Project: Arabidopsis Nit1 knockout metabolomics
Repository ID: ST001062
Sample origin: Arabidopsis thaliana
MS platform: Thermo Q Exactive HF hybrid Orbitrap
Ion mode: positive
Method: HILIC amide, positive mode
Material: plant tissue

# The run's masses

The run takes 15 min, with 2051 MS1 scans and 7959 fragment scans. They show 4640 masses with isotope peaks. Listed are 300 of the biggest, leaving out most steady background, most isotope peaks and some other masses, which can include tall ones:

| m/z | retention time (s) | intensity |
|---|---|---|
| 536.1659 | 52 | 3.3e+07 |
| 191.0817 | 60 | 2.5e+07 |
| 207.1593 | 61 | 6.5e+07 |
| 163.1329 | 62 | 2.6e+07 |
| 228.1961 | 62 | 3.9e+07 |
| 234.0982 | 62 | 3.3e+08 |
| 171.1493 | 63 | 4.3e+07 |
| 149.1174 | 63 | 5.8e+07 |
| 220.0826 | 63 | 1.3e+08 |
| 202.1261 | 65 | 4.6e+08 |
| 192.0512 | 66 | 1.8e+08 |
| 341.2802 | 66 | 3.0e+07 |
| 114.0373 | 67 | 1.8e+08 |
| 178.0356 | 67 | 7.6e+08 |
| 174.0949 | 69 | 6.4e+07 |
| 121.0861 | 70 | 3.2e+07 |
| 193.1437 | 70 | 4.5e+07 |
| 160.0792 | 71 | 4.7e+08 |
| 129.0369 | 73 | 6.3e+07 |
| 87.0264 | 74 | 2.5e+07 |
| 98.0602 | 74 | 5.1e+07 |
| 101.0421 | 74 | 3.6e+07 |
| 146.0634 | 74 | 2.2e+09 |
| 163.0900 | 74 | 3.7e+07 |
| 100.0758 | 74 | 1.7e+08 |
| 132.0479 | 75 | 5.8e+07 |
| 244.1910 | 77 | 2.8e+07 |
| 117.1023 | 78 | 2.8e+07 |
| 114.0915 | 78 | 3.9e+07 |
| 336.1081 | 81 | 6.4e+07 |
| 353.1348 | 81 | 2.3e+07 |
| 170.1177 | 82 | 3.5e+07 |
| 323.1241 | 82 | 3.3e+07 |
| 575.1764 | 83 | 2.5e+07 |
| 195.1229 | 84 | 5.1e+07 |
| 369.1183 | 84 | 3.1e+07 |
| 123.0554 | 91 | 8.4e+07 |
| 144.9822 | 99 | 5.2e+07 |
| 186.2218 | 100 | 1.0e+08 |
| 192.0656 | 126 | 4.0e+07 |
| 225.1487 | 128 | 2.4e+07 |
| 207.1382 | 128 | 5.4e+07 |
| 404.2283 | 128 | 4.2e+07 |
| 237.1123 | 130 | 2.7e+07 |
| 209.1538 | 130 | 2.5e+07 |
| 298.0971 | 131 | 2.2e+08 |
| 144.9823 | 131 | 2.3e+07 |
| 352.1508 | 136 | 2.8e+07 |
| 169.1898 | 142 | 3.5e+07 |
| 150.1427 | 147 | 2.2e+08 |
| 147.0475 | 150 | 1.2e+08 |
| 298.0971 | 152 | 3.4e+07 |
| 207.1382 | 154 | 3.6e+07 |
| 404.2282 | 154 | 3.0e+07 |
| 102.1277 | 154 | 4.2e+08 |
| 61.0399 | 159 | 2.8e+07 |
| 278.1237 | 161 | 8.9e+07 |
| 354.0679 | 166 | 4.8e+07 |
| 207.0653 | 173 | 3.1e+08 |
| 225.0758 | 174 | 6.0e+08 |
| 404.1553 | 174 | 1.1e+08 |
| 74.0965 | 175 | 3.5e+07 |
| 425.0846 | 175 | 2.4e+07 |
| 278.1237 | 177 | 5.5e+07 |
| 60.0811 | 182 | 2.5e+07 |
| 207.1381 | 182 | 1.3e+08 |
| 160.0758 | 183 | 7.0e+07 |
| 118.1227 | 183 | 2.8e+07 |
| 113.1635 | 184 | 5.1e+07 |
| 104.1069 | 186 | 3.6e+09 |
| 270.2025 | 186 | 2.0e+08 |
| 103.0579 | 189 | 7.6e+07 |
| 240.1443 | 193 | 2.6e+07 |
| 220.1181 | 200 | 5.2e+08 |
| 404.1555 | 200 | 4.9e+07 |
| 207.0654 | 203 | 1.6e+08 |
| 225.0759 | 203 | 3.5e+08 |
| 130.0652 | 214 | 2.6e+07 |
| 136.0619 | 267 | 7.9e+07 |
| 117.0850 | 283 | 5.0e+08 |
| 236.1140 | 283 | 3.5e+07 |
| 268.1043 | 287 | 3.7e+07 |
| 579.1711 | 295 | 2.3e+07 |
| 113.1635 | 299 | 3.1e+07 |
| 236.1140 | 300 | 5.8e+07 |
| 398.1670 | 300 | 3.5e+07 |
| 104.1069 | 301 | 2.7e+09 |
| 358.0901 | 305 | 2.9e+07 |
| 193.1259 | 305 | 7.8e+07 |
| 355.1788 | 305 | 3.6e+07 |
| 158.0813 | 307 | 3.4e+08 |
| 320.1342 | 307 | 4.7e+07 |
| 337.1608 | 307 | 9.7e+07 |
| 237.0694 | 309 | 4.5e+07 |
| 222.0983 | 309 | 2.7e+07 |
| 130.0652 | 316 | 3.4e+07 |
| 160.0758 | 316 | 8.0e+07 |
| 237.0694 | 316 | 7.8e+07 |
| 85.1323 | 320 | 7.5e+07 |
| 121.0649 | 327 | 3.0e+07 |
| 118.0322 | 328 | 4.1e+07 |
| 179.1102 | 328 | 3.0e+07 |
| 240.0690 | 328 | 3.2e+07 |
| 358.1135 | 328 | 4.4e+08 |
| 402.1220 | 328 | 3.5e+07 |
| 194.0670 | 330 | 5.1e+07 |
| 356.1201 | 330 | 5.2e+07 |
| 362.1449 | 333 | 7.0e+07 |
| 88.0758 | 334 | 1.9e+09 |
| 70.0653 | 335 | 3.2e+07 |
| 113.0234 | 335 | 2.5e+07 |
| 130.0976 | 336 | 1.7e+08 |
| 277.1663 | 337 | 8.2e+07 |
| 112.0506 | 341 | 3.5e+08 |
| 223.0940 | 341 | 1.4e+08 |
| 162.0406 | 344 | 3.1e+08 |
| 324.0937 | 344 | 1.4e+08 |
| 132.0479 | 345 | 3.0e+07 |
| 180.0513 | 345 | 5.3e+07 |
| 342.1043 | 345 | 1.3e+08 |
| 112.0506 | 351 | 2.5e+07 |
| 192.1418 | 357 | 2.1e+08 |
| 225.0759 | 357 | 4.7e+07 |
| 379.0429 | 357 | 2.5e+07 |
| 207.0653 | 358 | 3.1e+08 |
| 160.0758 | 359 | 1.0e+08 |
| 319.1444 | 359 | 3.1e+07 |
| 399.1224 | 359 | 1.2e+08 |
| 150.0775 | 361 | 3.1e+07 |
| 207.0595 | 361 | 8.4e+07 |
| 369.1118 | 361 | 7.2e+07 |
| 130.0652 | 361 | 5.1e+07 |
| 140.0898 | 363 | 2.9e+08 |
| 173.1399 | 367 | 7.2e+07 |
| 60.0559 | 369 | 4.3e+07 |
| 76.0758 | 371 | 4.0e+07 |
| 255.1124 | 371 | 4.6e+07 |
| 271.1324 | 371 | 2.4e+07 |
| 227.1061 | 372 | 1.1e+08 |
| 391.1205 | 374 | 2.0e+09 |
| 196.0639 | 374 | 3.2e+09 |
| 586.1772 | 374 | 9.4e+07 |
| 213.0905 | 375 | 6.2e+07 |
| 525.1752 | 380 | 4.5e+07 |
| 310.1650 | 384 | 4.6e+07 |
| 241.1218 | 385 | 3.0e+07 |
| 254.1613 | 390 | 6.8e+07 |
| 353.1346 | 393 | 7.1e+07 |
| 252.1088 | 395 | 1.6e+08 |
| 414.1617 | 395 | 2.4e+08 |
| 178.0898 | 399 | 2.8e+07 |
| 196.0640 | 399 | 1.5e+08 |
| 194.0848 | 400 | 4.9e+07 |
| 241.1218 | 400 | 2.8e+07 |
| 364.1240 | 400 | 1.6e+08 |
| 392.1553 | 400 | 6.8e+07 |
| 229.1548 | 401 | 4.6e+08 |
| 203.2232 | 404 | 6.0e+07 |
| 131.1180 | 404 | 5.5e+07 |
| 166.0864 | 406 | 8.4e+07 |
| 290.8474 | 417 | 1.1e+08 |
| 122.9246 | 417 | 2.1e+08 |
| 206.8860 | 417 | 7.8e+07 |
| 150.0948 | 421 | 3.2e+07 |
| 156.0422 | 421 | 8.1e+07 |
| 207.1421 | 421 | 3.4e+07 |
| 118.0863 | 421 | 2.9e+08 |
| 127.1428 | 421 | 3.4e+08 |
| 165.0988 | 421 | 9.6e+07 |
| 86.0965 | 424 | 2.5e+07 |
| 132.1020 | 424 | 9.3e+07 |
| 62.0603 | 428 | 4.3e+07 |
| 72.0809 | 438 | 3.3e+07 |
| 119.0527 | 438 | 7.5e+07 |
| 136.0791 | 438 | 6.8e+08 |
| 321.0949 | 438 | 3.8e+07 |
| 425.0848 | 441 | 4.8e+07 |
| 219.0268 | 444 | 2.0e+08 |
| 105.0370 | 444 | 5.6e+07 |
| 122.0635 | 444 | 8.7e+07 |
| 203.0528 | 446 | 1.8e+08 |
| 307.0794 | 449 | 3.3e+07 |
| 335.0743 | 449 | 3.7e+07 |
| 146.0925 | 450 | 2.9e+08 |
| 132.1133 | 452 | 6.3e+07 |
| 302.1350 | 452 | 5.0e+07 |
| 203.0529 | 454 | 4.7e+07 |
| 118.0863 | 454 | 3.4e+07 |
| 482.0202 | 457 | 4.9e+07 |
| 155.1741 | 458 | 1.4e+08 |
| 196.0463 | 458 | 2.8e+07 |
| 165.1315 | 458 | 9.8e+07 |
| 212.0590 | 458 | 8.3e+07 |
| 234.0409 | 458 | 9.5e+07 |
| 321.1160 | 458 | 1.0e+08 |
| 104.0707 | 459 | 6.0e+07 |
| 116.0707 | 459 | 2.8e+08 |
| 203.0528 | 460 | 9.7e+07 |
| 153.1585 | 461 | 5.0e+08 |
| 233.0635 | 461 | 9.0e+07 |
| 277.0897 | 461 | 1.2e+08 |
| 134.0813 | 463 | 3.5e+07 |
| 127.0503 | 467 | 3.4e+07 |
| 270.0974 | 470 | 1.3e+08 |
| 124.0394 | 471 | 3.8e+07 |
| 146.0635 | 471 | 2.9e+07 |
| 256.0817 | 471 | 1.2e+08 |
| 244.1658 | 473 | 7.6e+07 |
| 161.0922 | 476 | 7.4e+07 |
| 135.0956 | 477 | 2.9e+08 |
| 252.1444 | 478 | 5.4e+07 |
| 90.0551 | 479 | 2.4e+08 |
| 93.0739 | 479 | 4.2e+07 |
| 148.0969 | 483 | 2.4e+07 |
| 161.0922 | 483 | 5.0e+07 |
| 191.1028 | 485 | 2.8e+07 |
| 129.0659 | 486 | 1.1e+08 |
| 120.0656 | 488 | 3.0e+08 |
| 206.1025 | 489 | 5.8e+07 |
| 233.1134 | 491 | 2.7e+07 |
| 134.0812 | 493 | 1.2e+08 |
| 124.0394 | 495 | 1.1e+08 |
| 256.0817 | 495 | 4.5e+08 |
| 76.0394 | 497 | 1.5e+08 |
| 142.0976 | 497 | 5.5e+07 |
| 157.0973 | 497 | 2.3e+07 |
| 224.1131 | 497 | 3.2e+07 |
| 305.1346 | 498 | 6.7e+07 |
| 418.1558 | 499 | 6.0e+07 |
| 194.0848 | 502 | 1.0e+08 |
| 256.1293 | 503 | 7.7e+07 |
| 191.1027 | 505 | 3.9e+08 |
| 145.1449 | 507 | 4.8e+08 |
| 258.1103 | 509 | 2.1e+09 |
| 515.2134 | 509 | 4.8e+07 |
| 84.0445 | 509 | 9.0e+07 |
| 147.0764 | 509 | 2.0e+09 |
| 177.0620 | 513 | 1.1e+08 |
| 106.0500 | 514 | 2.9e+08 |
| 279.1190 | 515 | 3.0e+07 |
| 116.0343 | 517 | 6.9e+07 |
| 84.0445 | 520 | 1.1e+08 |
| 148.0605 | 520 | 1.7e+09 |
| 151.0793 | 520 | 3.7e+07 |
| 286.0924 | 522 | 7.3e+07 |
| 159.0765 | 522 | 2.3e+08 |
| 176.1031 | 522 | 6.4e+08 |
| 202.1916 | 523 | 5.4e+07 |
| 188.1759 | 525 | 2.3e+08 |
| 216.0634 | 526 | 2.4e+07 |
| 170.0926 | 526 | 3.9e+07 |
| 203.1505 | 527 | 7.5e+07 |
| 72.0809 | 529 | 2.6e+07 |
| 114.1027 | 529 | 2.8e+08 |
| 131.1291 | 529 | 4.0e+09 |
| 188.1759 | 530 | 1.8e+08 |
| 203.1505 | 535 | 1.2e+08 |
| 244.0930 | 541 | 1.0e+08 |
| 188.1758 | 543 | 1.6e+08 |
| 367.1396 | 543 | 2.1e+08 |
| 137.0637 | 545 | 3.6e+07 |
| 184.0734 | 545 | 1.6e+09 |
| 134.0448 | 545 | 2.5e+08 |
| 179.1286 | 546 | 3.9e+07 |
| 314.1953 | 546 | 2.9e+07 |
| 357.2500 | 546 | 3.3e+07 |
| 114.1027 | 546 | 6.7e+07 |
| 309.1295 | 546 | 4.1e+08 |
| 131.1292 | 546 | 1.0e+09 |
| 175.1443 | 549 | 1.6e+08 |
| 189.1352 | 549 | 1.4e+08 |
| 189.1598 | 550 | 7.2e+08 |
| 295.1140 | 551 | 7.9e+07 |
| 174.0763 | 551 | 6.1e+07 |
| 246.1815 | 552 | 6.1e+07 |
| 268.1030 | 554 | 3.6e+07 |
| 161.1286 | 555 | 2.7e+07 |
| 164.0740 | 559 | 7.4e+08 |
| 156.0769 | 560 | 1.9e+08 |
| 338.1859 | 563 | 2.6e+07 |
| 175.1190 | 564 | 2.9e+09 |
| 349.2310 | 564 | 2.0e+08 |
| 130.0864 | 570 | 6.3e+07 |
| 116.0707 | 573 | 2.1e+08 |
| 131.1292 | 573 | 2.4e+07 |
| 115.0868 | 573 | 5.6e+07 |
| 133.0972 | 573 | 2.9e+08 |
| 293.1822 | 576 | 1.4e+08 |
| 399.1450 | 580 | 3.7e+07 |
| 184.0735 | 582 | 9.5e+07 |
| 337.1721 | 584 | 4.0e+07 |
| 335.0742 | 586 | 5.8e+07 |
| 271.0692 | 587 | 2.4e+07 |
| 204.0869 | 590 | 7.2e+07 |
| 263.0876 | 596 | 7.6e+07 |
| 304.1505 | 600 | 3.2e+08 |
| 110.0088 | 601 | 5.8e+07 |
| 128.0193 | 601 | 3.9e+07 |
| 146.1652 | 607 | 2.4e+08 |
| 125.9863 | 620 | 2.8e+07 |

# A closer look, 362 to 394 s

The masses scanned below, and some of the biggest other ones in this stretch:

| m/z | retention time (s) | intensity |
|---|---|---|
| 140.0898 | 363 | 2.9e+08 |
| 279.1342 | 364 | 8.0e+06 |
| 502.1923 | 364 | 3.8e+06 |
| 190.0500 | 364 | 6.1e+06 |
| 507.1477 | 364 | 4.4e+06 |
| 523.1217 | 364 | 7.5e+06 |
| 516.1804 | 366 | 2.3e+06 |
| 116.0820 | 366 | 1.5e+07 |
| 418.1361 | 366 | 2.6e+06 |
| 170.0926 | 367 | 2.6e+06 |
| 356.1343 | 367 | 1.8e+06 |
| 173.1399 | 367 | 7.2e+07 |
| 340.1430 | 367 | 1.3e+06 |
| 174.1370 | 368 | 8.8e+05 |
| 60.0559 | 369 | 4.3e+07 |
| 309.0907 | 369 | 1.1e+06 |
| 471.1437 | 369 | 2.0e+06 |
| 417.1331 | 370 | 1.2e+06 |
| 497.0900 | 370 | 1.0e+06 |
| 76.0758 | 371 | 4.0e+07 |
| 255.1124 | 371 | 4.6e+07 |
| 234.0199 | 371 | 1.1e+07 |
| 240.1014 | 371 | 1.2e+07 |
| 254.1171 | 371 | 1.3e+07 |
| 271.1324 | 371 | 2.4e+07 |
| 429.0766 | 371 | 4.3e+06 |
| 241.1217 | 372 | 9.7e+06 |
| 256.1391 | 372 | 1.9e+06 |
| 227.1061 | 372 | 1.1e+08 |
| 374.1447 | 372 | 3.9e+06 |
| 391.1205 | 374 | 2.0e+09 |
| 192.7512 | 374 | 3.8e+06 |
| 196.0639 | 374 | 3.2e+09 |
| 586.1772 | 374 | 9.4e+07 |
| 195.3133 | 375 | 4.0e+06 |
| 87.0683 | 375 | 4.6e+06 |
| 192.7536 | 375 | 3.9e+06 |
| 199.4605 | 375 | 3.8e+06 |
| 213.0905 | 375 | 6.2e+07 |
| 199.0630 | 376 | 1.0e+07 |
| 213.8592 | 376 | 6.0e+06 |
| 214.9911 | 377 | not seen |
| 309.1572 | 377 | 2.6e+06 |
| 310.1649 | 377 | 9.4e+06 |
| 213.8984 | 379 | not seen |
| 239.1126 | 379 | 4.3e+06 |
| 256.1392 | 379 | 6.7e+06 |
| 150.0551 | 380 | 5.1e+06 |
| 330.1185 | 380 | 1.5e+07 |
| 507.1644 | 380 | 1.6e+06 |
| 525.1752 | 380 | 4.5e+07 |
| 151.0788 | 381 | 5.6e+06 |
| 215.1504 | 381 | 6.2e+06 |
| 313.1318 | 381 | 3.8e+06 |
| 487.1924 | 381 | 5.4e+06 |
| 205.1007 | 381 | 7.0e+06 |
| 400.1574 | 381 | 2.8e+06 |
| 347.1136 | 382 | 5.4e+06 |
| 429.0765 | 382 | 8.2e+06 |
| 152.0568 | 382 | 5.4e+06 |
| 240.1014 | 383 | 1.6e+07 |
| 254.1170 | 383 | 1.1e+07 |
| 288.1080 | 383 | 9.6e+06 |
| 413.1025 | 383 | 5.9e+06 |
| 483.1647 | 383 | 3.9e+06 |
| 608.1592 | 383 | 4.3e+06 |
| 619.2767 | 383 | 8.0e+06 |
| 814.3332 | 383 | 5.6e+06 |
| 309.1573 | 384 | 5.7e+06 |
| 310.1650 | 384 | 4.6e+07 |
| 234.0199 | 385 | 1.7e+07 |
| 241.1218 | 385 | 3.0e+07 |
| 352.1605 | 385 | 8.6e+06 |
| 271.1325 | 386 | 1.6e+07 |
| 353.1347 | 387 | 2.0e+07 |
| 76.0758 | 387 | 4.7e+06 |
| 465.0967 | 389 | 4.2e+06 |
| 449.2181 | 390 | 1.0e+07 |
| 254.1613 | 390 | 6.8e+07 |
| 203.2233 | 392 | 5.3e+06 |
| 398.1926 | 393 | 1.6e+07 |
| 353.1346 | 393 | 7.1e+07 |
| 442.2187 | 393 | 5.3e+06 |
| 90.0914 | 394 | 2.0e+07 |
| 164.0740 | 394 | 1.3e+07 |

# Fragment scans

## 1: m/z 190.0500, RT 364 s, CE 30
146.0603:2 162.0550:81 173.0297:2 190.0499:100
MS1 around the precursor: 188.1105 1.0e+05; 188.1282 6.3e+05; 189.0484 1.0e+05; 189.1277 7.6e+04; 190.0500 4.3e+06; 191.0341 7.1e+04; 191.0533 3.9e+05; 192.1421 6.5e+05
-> Tentatively Kynurenic acid, O=C(O)c1cc(=O)c2ccccc2[nH]1 (C10H7NO3, [M+H]+). (p = 0.52).
Assigned peaks: m/z 190.0499 precursor | m/z 162.0550 C9H8NO2+ loss of CO
Candidates for C10H7NO3 [M+H]+, with the chance of each: Kynurenic acid, O=C(O)c1cc(=O)c2ccccc2[nH]1 52% | 8-hydroxy-2-quinolinecarboxylic acid, O=C(O)c1ccc2cccc(O)c2n1 7% | something else 41%

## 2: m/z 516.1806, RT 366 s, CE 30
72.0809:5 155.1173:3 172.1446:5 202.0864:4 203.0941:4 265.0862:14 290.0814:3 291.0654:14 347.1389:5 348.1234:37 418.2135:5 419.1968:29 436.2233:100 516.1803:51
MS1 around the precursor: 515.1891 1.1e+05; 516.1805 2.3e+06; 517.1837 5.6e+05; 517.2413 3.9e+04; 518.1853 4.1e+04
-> Tentatively cadabicine sulfate, O=C1C=Cc2ccc(OS(=O)(=O)O)c(c2)Oc2ccc(cc2)C=CC(=O)NCCCNCCCCN1 or a related isomer (C25H29N3O7S, [M+H]+). (p = 0.52).
Assigned peaks: m/z 516.1803 precursor | m/z 436.2233 C25H30N3O4+ loss of SO3 | m/z 419.1968 C25H27N2O4+ loss of H3NO3S | m/z 418.2135 C25H28N3O3+ loss of H2O4S | m/z 347.1389 C21H19N2O3+ | m/z 202.0864 C12H12NO2+ | m/z 172.1446 C8H18N3O+ | m/z 72.0809 C4H10N+
Candidates for C25H29N3O7S [M+H]+, with the chance of each: cadabicine sulfate, O=C1C=Cc2ccc(OS(=O)(=O)O)c(c2)Oc2ccc(cc2)C=CC(=O)NCCCNCCCCN1 33% | O=C1C=Cc2ccc(cc2)Oc2cc(ccc2OS(=O)(=O)O)C=CC(=O)NCCCNCCCCN1 (in silico) 5% | something else 62%

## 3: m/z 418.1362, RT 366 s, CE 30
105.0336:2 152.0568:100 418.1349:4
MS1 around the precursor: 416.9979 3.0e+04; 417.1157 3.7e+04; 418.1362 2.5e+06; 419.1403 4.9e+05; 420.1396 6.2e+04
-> Ion C18H20N5O7+, likely [M+H]+ of C18H19N5O7; structure open. (p = 0.78). Likely class: Purine nucleosides.
Assigned peaks: m/z 418.1349 precursor | m/z 152.0568 C5H6N5O+

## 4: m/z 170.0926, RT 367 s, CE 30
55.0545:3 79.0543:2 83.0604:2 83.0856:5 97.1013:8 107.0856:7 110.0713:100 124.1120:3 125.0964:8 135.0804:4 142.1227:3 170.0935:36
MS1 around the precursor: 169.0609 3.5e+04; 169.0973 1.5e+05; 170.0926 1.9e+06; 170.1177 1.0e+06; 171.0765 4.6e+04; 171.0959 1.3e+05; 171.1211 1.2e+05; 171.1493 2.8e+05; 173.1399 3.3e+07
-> [M+H]+ of C7H11N3O2, probably Histidine methyl ester, COC(=O)C(N)Cc1c[nH]cn1. (p = 0.78). Likely class: Carboxylic acids and derivatives.
Assigned peaks: m/z 170.0935 precursor | m/z 110.0713 C5H8N3+ histidine immonium | m/z 83.0856 C6H11+ loss of CHN3O2
Candidates for C7H11N3O2 [M+H]+, with the chance of each: Histidine methyl ester, COC(=O)C(N)Cc1c[nH]cn1 78% | something else 22%

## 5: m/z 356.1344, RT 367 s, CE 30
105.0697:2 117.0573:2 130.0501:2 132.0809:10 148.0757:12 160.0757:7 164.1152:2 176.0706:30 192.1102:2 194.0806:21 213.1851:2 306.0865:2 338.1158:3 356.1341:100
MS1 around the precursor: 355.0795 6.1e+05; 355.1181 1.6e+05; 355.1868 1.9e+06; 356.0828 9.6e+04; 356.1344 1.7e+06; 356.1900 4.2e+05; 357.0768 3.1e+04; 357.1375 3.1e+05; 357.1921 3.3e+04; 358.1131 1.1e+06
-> Best ion formula, uncertain: C16H22NO8+. (p = 0.77).
Assigned peaks: m/z 356.1341 precursor | m/z 194.0806 C10H12NO3+ | m/z 176.0706 C10H10NO2+ | m/z 160.0757 C10H10NO+ | m/z 148.0757 C9H10NO+ | m/z 132.0809 C9H10N+ | m/z 130.0501 C5H8NO3+ | m/z 105.0697 C8H9+

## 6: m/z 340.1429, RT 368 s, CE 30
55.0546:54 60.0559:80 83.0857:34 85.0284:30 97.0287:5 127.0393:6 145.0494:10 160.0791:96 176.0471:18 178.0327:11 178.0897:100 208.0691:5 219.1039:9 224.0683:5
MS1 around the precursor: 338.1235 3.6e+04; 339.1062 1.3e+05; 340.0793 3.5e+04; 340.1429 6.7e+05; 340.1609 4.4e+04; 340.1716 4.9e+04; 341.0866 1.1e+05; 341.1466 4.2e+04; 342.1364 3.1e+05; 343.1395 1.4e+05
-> Ion C13H26NO7S+, likely [M+H]+ of C13H25NO7S; structure open. (p = 0.77).
Assigned peaks: m/z 178.0897 C7H16NO2S+ | m/z 178.0327 C9H8NOS+ | m/z 176.0471 C10H8O3+• | m/z 160.0791 C7H14NOS+ | m/z 145.0494 C6H9O4+ | m/z 127.0393 C6H7O3+ | m/z 97.0287 C5H5O2+ | m/z 85.0284 C4H5O2+ | m/z 83.0857 C6H11+ | m/z 55.0546 C4H7+

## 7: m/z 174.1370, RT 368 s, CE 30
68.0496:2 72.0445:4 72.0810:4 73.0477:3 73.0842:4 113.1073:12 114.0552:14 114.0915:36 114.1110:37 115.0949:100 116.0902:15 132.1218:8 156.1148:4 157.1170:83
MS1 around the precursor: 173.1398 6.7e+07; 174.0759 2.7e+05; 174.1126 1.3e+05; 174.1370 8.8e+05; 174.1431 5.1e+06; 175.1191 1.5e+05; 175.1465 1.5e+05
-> Fragments with one fitting formula: 114.0915 C6H12NO+, 113.1073 C6H13N2+. The spectrum may be mixed.

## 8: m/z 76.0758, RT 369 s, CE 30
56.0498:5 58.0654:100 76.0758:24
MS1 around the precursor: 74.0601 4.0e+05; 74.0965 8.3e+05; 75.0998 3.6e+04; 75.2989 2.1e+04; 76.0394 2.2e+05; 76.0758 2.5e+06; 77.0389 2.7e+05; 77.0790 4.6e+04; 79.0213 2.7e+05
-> [M+H]+ of C3H9NO, probably N-Methylethanolamine, CNCCO. (p = 0.74). Likely class: Organonitrogen compounds.
Assigned peaks: m/z 76.0758 precursor | m/z 58.0654 C3H8N+ loss of H2O
Candidates for C3H9NO [M+H]+, with the chance of each: N-Methylethanolamine, CNCCO 74% | Trimethylamine N-oxide, C[N+](C)(C)[O-] 4% | something else 22%

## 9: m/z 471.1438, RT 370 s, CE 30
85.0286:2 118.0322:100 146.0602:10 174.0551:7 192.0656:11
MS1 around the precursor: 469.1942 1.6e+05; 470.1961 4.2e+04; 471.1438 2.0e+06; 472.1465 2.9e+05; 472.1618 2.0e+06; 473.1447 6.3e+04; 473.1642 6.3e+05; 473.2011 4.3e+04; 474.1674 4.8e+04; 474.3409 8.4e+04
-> Tentative formulas, best first: C20H27N2O9S+ 0.82. If right, neutral C20H26N2O9S, [M+H]+. Assuming C20H27N2O9S+: assigned ions: 192.0656 C10H10NO3+, 174.0551 C10H8NO2+, 146.0602 C9H8NO+, 118.0322 C4H8NOS+.

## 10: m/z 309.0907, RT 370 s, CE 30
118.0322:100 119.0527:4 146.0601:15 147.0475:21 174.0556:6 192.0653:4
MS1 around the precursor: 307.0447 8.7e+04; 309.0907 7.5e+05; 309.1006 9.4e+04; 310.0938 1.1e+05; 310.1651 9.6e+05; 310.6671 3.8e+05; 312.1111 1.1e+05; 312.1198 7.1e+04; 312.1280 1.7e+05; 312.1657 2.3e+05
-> Best ion formula, uncertain: C14H17N2O4S+. (p = 0.58).
Assigned peaks: m/z 192.0653 C10H10NO3+ | m/z 174.0556 C10H8NO2+ | m/z 147.0475 C6H11O2S+ | m/z 146.0601 C9H8NO+ | m/z 118.0322 C4H8NOS+

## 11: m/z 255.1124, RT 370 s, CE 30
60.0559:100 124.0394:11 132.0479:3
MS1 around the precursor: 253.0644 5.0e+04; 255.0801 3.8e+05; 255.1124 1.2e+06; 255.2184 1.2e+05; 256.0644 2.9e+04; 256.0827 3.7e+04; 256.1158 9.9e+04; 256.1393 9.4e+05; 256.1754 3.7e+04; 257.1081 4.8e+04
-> Fragments with one fitting formula: 124.0394 C6H6NO2+. Tentative formulas, best first: C7H19N4O4S+ 0.18.

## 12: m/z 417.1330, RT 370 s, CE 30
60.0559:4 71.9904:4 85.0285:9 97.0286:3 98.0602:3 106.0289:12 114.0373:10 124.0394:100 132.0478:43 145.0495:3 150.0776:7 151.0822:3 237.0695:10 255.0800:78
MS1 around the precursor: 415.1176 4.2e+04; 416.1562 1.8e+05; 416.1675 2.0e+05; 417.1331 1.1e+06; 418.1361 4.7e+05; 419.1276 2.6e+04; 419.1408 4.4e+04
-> Best ion formula, uncertain: C17H25N2O8S+. (p = 0.61).
Assigned peaks: m/z 255.0800 C11H15N2O3S+ | m/z 237.0695 C11H13N2O2S+ | m/z 132.0478 C5H10NOS+ | m/z 124.0394 C6H6NO2+ | m/z 114.0373 C5H8NS+ | m/z 106.0289 C6H4NO+ | m/z 85.0285 C4H5O2+
Candidates for C17H24N2O8S [M+H]+, with the chance of each: O=C(OCCCCC(=NO)SC1OC(CO)C(O)C(O)C1O)c1cccnc1 (in silico) 16% | something else 84%

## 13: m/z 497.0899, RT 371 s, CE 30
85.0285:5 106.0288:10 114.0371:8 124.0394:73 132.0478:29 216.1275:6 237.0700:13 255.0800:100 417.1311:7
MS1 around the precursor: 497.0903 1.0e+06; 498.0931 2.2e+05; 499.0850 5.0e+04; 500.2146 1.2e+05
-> Ion C17H25N2O11S2+, likely [M+H]+ of C17H24N2O11S2; structure open. (p = 0.80).
Assigned peaks: m/z 255.0800 C11H15N2O3S+ | m/z 237.0700 C11H13N2O2S+ | m/z 132.0478 C5H10NOS+ | m/z 124.0394 C6H6NO2+ | m/z 114.0371 C5H8NS+ | m/z 106.0288 C6H4NO+ | m/z 85.0285 C4H5O2+
Candidates for C17H24N2O11S2 [M+H]+, with the chance of each: O=C(OCCCCC(=NOS(=O)(=O)O)SC1OC(CO)C(O)C(O)C1O)c1cccnc1 (in silico) 22% | something else 78%

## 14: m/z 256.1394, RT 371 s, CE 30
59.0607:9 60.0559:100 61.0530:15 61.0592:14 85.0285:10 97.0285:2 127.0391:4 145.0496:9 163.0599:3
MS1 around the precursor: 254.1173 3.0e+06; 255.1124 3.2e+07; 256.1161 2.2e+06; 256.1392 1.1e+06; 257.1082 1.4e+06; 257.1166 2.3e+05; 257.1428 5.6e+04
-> Ion formula C9H22NO7+; adduct and structure open. A better scan would help confirm this. The spectrum may be mixed.

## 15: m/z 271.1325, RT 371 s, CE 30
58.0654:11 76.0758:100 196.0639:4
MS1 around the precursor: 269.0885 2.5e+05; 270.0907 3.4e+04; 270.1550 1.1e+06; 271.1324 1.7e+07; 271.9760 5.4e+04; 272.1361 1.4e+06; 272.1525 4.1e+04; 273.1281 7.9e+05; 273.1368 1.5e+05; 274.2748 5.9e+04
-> Best ion formula, uncertain: C9H23N2O5S+. (p = 0.56).
Assigned peaks: m/z 196.0639 C6H14NO4S+ loss of C3H9NO | m/z 76.0758 C3H10NO+ | m/z 58.0654 C3H8N+

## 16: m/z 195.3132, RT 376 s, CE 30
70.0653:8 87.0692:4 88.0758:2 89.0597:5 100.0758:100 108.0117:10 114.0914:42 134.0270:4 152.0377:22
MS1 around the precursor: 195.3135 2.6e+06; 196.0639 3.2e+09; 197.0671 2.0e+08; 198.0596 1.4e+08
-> Not annotated.

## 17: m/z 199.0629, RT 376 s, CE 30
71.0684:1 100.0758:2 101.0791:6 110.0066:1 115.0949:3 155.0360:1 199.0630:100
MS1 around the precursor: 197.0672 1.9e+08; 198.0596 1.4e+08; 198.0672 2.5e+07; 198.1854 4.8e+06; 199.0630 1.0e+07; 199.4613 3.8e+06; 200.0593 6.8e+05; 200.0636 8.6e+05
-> Ion formula C6H13FNO3S+; adduct and structure open. The selected precursor is its M+1 isotope peak.

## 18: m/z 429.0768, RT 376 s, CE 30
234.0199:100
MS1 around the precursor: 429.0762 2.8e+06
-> Best ion formula, uncertain: C12H26KN2O8S2+. Another ion of the same compound would help confirm this. (p = 0.75).
Assigned peaks: m/z 234.0199 C6H13KNO4S+

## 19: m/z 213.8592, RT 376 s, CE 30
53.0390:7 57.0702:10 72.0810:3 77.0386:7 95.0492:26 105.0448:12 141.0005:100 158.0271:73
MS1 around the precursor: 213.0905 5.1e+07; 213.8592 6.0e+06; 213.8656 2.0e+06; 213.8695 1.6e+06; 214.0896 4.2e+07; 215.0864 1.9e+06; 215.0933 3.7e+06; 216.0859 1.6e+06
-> Unassigned. The spectrum may be mixed.

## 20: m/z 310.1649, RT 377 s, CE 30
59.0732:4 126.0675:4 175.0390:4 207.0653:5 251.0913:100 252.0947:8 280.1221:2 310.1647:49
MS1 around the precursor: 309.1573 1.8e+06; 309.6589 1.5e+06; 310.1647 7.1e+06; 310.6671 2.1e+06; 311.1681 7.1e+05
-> Reads as multiply charged ion. Another ion of the same compound would help confirm this. (p = 0.90)

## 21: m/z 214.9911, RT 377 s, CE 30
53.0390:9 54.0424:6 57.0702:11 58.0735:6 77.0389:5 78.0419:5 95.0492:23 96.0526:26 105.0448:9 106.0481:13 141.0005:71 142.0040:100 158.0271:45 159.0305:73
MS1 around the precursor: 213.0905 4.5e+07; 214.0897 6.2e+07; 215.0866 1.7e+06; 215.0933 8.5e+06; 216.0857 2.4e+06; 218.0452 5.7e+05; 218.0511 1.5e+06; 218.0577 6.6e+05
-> Unknown.

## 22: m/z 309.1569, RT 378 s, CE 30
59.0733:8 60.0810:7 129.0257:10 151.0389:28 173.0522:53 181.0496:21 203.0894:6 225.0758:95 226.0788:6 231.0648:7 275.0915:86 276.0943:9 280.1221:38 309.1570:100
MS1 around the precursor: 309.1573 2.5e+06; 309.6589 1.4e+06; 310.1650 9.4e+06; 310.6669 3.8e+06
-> Fragments with one fitting formula: 60.0810 C3H10N+.

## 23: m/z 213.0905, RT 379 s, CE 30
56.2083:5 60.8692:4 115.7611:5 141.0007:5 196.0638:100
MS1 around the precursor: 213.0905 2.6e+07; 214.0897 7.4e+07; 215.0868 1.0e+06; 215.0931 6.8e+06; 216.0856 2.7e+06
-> Ion formula C6H17N2O4S+; adduct and structure open. A better scan would help confirm this. (p = 0.98).
Assigned peaks: m/z 196.0638 C6H14NO4S+ loss of NH3

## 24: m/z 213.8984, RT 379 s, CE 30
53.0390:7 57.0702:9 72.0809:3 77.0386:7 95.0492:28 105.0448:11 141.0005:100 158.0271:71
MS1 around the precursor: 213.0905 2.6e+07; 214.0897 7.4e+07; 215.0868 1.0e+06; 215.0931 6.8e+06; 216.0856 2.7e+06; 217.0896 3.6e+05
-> Unknown.

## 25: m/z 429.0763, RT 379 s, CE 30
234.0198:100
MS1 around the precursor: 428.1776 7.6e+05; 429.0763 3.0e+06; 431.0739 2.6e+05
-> Best ion formula, uncertain: C12H26KN2O8S2+. Another ion of the same compound would help confirm this. (p = 0.77).
Assigned peaks: m/z 234.0198 C6H13KNO4S+

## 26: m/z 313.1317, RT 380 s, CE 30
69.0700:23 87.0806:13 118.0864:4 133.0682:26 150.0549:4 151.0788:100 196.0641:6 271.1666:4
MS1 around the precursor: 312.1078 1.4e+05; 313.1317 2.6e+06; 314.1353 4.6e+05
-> Ion C12H25O7S+, likely [M+H]+ of C12H24O7S; structure open. (p = 0.76).
Assigned peaks: m/z 151.0788 C6H15O2S+ | m/z 133.0682 C6H13OS+ | m/z 87.0806 C5H11O+ | m/z 69.0700 C5H9+
Candidates for C12H24O7S [M+H]+, with the chance of each: C[S+]([O-])CCCCCOC1OC(CO)C(O)C(O)C1O (in silico) 14% | something else 86%

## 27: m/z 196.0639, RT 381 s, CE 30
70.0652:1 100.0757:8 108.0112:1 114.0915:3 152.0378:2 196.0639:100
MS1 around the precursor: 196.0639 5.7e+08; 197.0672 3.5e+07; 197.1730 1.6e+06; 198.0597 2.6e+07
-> Comes out with scan 23, and together they fit one molecule, C6H13NO4S, as [M+NH4]+ there and [M+H]+ here. MES, C6H13NO4S, [M+H]+, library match (level 2). SMILES O=S(=O)(O)CCN1CCOCC1 Isomers are not excluded.
Assigned peaks: m/z 196.0639 precursor | m/z 152.0378 C4H10NO3S+ loss of C2H4O | m/z 114.0915 C6H12NO+ (piece *CCN1CCOCC1) | m/z 108.0112 C2H6NO2S+ loss of C4H8O2 | m/z 100.0757 C5H10NO+ methylene-morpholinium | m/z 70.0652 C4H8N+

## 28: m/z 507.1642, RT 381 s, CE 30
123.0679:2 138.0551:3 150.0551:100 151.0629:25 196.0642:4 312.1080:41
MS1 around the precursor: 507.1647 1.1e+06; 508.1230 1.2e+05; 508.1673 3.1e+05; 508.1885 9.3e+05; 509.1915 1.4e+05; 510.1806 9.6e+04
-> Tentative formulas, best first: C20H31N2O11S+ 0.21.

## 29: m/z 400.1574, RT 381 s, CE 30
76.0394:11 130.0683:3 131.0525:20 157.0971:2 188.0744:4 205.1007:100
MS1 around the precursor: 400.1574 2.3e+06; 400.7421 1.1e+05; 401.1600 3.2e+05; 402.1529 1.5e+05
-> Fragments with one fitting formula: 76.0394 C2H6NO2+.

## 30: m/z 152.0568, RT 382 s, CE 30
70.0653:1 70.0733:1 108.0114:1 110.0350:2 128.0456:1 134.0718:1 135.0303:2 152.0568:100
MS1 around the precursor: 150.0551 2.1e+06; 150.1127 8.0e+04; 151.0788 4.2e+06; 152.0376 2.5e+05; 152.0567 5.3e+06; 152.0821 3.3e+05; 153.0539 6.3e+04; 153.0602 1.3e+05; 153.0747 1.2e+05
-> Ion formula C5H6N5O+; adduct and structure open.

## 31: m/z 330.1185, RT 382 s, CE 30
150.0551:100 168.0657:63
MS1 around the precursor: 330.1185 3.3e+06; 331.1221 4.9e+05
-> Ion C14H20NO8+, likely [M+H]+ of C14H19NO8; structure open. (p = 0.96).
Assigned peaks: m/z 168.0657 C8H10NO3+ | m/z 150.0551 C8H8NO2+

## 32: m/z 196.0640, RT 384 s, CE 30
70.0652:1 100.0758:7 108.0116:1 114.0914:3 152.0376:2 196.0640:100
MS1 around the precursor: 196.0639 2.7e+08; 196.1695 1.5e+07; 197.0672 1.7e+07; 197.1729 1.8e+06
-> Elutes with scan 23, and together they fit one molecule, C6H13NO4S, as [M+NH4]+ there and [M+H]+ here. MES, C6H13NO4S, [M+H]+, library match (level 2). SMILES O=S(=O)(O)CCN1CCOCC1. Class: Organoheterocyclic compounds / Oxazinanes.
Assigned peaks: m/z 196.0640 precursor | m/z 152.0376 C4H10NO3S+ loss of C2H4O | m/z 114.0914 C6H12NO+ (piece *CCN1CCOCC1) | m/z 108.0116 C2H6NO2S+ loss of C4H8O2 | m/z 100.0758 C5H10NO+ methylene-morpholinium | m/z 70.0652 C4H8N+

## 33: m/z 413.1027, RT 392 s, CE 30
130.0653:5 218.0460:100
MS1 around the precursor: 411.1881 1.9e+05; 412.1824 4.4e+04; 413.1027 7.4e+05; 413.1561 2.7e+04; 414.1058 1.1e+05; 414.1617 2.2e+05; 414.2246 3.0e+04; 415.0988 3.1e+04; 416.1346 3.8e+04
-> [2M+Na]+ of C6H13NO4S, probably MES, O=S(=O)(O)CCN1CCOCC1. Another ion of the same compound would help confirm this. (p = 0.83).
Assigned peaks: m/z 218.0460 C6H13NNaO4S+ | m/z 130.0653 C9H8N+

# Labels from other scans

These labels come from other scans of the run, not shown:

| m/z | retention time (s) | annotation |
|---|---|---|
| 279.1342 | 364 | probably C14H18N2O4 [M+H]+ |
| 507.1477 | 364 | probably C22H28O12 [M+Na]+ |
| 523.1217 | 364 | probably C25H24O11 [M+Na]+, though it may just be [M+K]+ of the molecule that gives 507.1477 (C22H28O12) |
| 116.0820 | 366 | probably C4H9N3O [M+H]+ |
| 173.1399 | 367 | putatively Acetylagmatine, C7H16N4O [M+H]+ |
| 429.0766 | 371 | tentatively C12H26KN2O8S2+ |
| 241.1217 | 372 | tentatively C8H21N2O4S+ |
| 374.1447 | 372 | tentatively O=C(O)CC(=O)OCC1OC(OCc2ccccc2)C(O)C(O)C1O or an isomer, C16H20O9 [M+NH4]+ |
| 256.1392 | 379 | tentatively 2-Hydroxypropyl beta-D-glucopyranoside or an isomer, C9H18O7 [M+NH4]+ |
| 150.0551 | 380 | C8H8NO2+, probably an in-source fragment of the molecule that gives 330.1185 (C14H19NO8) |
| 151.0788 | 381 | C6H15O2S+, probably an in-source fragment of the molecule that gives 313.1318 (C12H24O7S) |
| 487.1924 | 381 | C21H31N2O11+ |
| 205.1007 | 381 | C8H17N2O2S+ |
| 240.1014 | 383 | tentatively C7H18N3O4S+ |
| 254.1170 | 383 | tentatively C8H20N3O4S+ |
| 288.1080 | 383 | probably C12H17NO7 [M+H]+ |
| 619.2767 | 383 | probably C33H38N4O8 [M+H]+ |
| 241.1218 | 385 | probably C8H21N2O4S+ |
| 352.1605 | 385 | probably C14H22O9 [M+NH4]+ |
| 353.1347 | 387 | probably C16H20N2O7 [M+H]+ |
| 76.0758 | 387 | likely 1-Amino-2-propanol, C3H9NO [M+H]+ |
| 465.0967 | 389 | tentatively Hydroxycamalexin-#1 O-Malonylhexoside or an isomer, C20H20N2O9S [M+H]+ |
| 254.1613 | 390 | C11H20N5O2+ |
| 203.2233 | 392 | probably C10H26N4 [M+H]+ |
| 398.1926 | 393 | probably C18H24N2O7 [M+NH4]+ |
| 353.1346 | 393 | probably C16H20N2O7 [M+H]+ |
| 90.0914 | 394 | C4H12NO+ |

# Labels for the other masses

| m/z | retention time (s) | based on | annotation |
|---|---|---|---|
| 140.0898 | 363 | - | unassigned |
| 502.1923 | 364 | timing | probably [M+NH4]+ of the molecule that gives 507.1477 (C22H28O12) |
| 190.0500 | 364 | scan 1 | tentatively Kynurenic acid, C10H7NO3 [M+H]+ |
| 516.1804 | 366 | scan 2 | tentatively cadabicine sulfate or an isomer, C25H29N3O7S [M+H]+ |
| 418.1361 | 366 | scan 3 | probably C18H19N5O7 [M+H]+ |
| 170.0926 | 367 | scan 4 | likely Histidine methyl ester, C7H11N3O2 [M+H]+ |
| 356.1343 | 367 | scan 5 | tentatively C16H22NO8+ |
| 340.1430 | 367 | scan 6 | probably C13H25NO7S [M+H]+ |
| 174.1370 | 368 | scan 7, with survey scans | probably an isotope peak of 173.1399 |
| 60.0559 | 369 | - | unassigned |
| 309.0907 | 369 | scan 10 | tentatively C14H17N2O4S+ |
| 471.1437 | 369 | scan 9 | unassigned |
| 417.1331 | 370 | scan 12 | tentatively C17H25N2O8S+ |
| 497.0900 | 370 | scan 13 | probably C17H24N2O11S2 [M+H]+ |
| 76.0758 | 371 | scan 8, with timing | likely N-Methylethanolamine, C3H9NO [M+H]+, though it may just be an in-source fragment of the molecule that gives 271.1324 (tentatively C9H23N2O5S+) |
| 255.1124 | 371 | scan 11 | unassigned |
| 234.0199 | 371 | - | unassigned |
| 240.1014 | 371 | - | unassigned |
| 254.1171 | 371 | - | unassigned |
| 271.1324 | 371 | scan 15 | tentatively C9H23N2O5S+ |
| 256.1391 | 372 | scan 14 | probably C9H22NO7+ (the spectrum may be mixed) |
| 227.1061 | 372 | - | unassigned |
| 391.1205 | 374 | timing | probably [2M+H]+ of the molecule that gives 196.0639 (putatively MES), usually a lab contaminant |
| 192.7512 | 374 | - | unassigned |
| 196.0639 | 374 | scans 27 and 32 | putatively MES, C6H13NO4S [M+H]+, usually a lab contaminant |
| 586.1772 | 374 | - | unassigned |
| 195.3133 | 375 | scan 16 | unassigned |
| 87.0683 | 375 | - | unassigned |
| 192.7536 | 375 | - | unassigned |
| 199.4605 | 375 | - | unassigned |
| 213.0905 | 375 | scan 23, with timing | probably [M+NH4]+ of the molecule that gives 196.0639 (putatively MES), usually a lab contaminant |
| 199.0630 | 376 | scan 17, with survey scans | probably an isotope peak of 196.0639 |
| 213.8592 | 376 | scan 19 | unassigned |
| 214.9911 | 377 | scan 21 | unassigned |
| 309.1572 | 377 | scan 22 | unassigned |
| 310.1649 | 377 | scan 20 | probably a multiply charged ion |
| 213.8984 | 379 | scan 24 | unassigned |
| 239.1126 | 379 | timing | probably [M+H]+ of the molecule that gives 256.1392 (tentatively 2-Hydroxypropyl beta-D-glucopyranoside or an isomer) |
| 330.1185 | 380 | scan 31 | probably C14H19NO8 [M+H]+ |
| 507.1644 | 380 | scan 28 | unassigned |
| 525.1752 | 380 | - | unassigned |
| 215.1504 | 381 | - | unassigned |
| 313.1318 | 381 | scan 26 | probably C12H24O7S [M+H]+ |
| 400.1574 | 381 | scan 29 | unassigned |
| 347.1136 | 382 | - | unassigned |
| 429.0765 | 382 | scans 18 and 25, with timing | probably [2M+K]+ of the molecule that gives 413.1025 (likely MES), usually a lab contaminant |
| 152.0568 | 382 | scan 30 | probably C5H6N5O+ |
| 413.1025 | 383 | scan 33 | likely MES, C6H13NO4S [2M+Na]+, usually a lab contaminant |
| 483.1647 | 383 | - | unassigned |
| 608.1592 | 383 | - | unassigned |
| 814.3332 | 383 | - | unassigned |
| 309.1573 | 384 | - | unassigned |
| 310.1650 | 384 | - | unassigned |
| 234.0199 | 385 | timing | probably [M+K]+ of the molecule that gives 413.1025 (likely MES), usually a lab contaminant |
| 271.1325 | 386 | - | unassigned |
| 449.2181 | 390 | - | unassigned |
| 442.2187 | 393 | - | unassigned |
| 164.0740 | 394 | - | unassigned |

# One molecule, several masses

- At 364 s, 2 masses probably come from one molecule, C22H28O12: 507.1477 [M+Na]+ and 502.1923 [M+NH4]+.
- At 374 s, 3 masses probably come from one molecule, putatively MES (C6H13NO4S), usually a lab contaminant: 196.0639 [M+H]+, 213.0905 [M+NH4]+ and 391.1205 [2M+H]+.
- At 379 s, 2 masses probably come from one molecule, tentatively 2-Hydroxypropyl beta-D-glucopyranoside or an isomer (C9H18O7): 256.1392 [M+NH4]+ and 239.1126 [M+H]+.
- At 380 s, 2 masses probably come from one molecule, C14H19NO8: 330.1185 [M+H]+ and 150.0551 fragment.
- At 381 s, 2 masses probably come from one molecule, C12H24O7S: 313.1318 [M+H]+ and 151.0788 fragment.
- At 383 s, 3 masses probably come from one molecule, likely MES (C6H13NO4S), usually a lab contaminant: 413.1025 [2M+Na]+, 234.0199 [M+K]+ and 429.0765 [2M+K]+.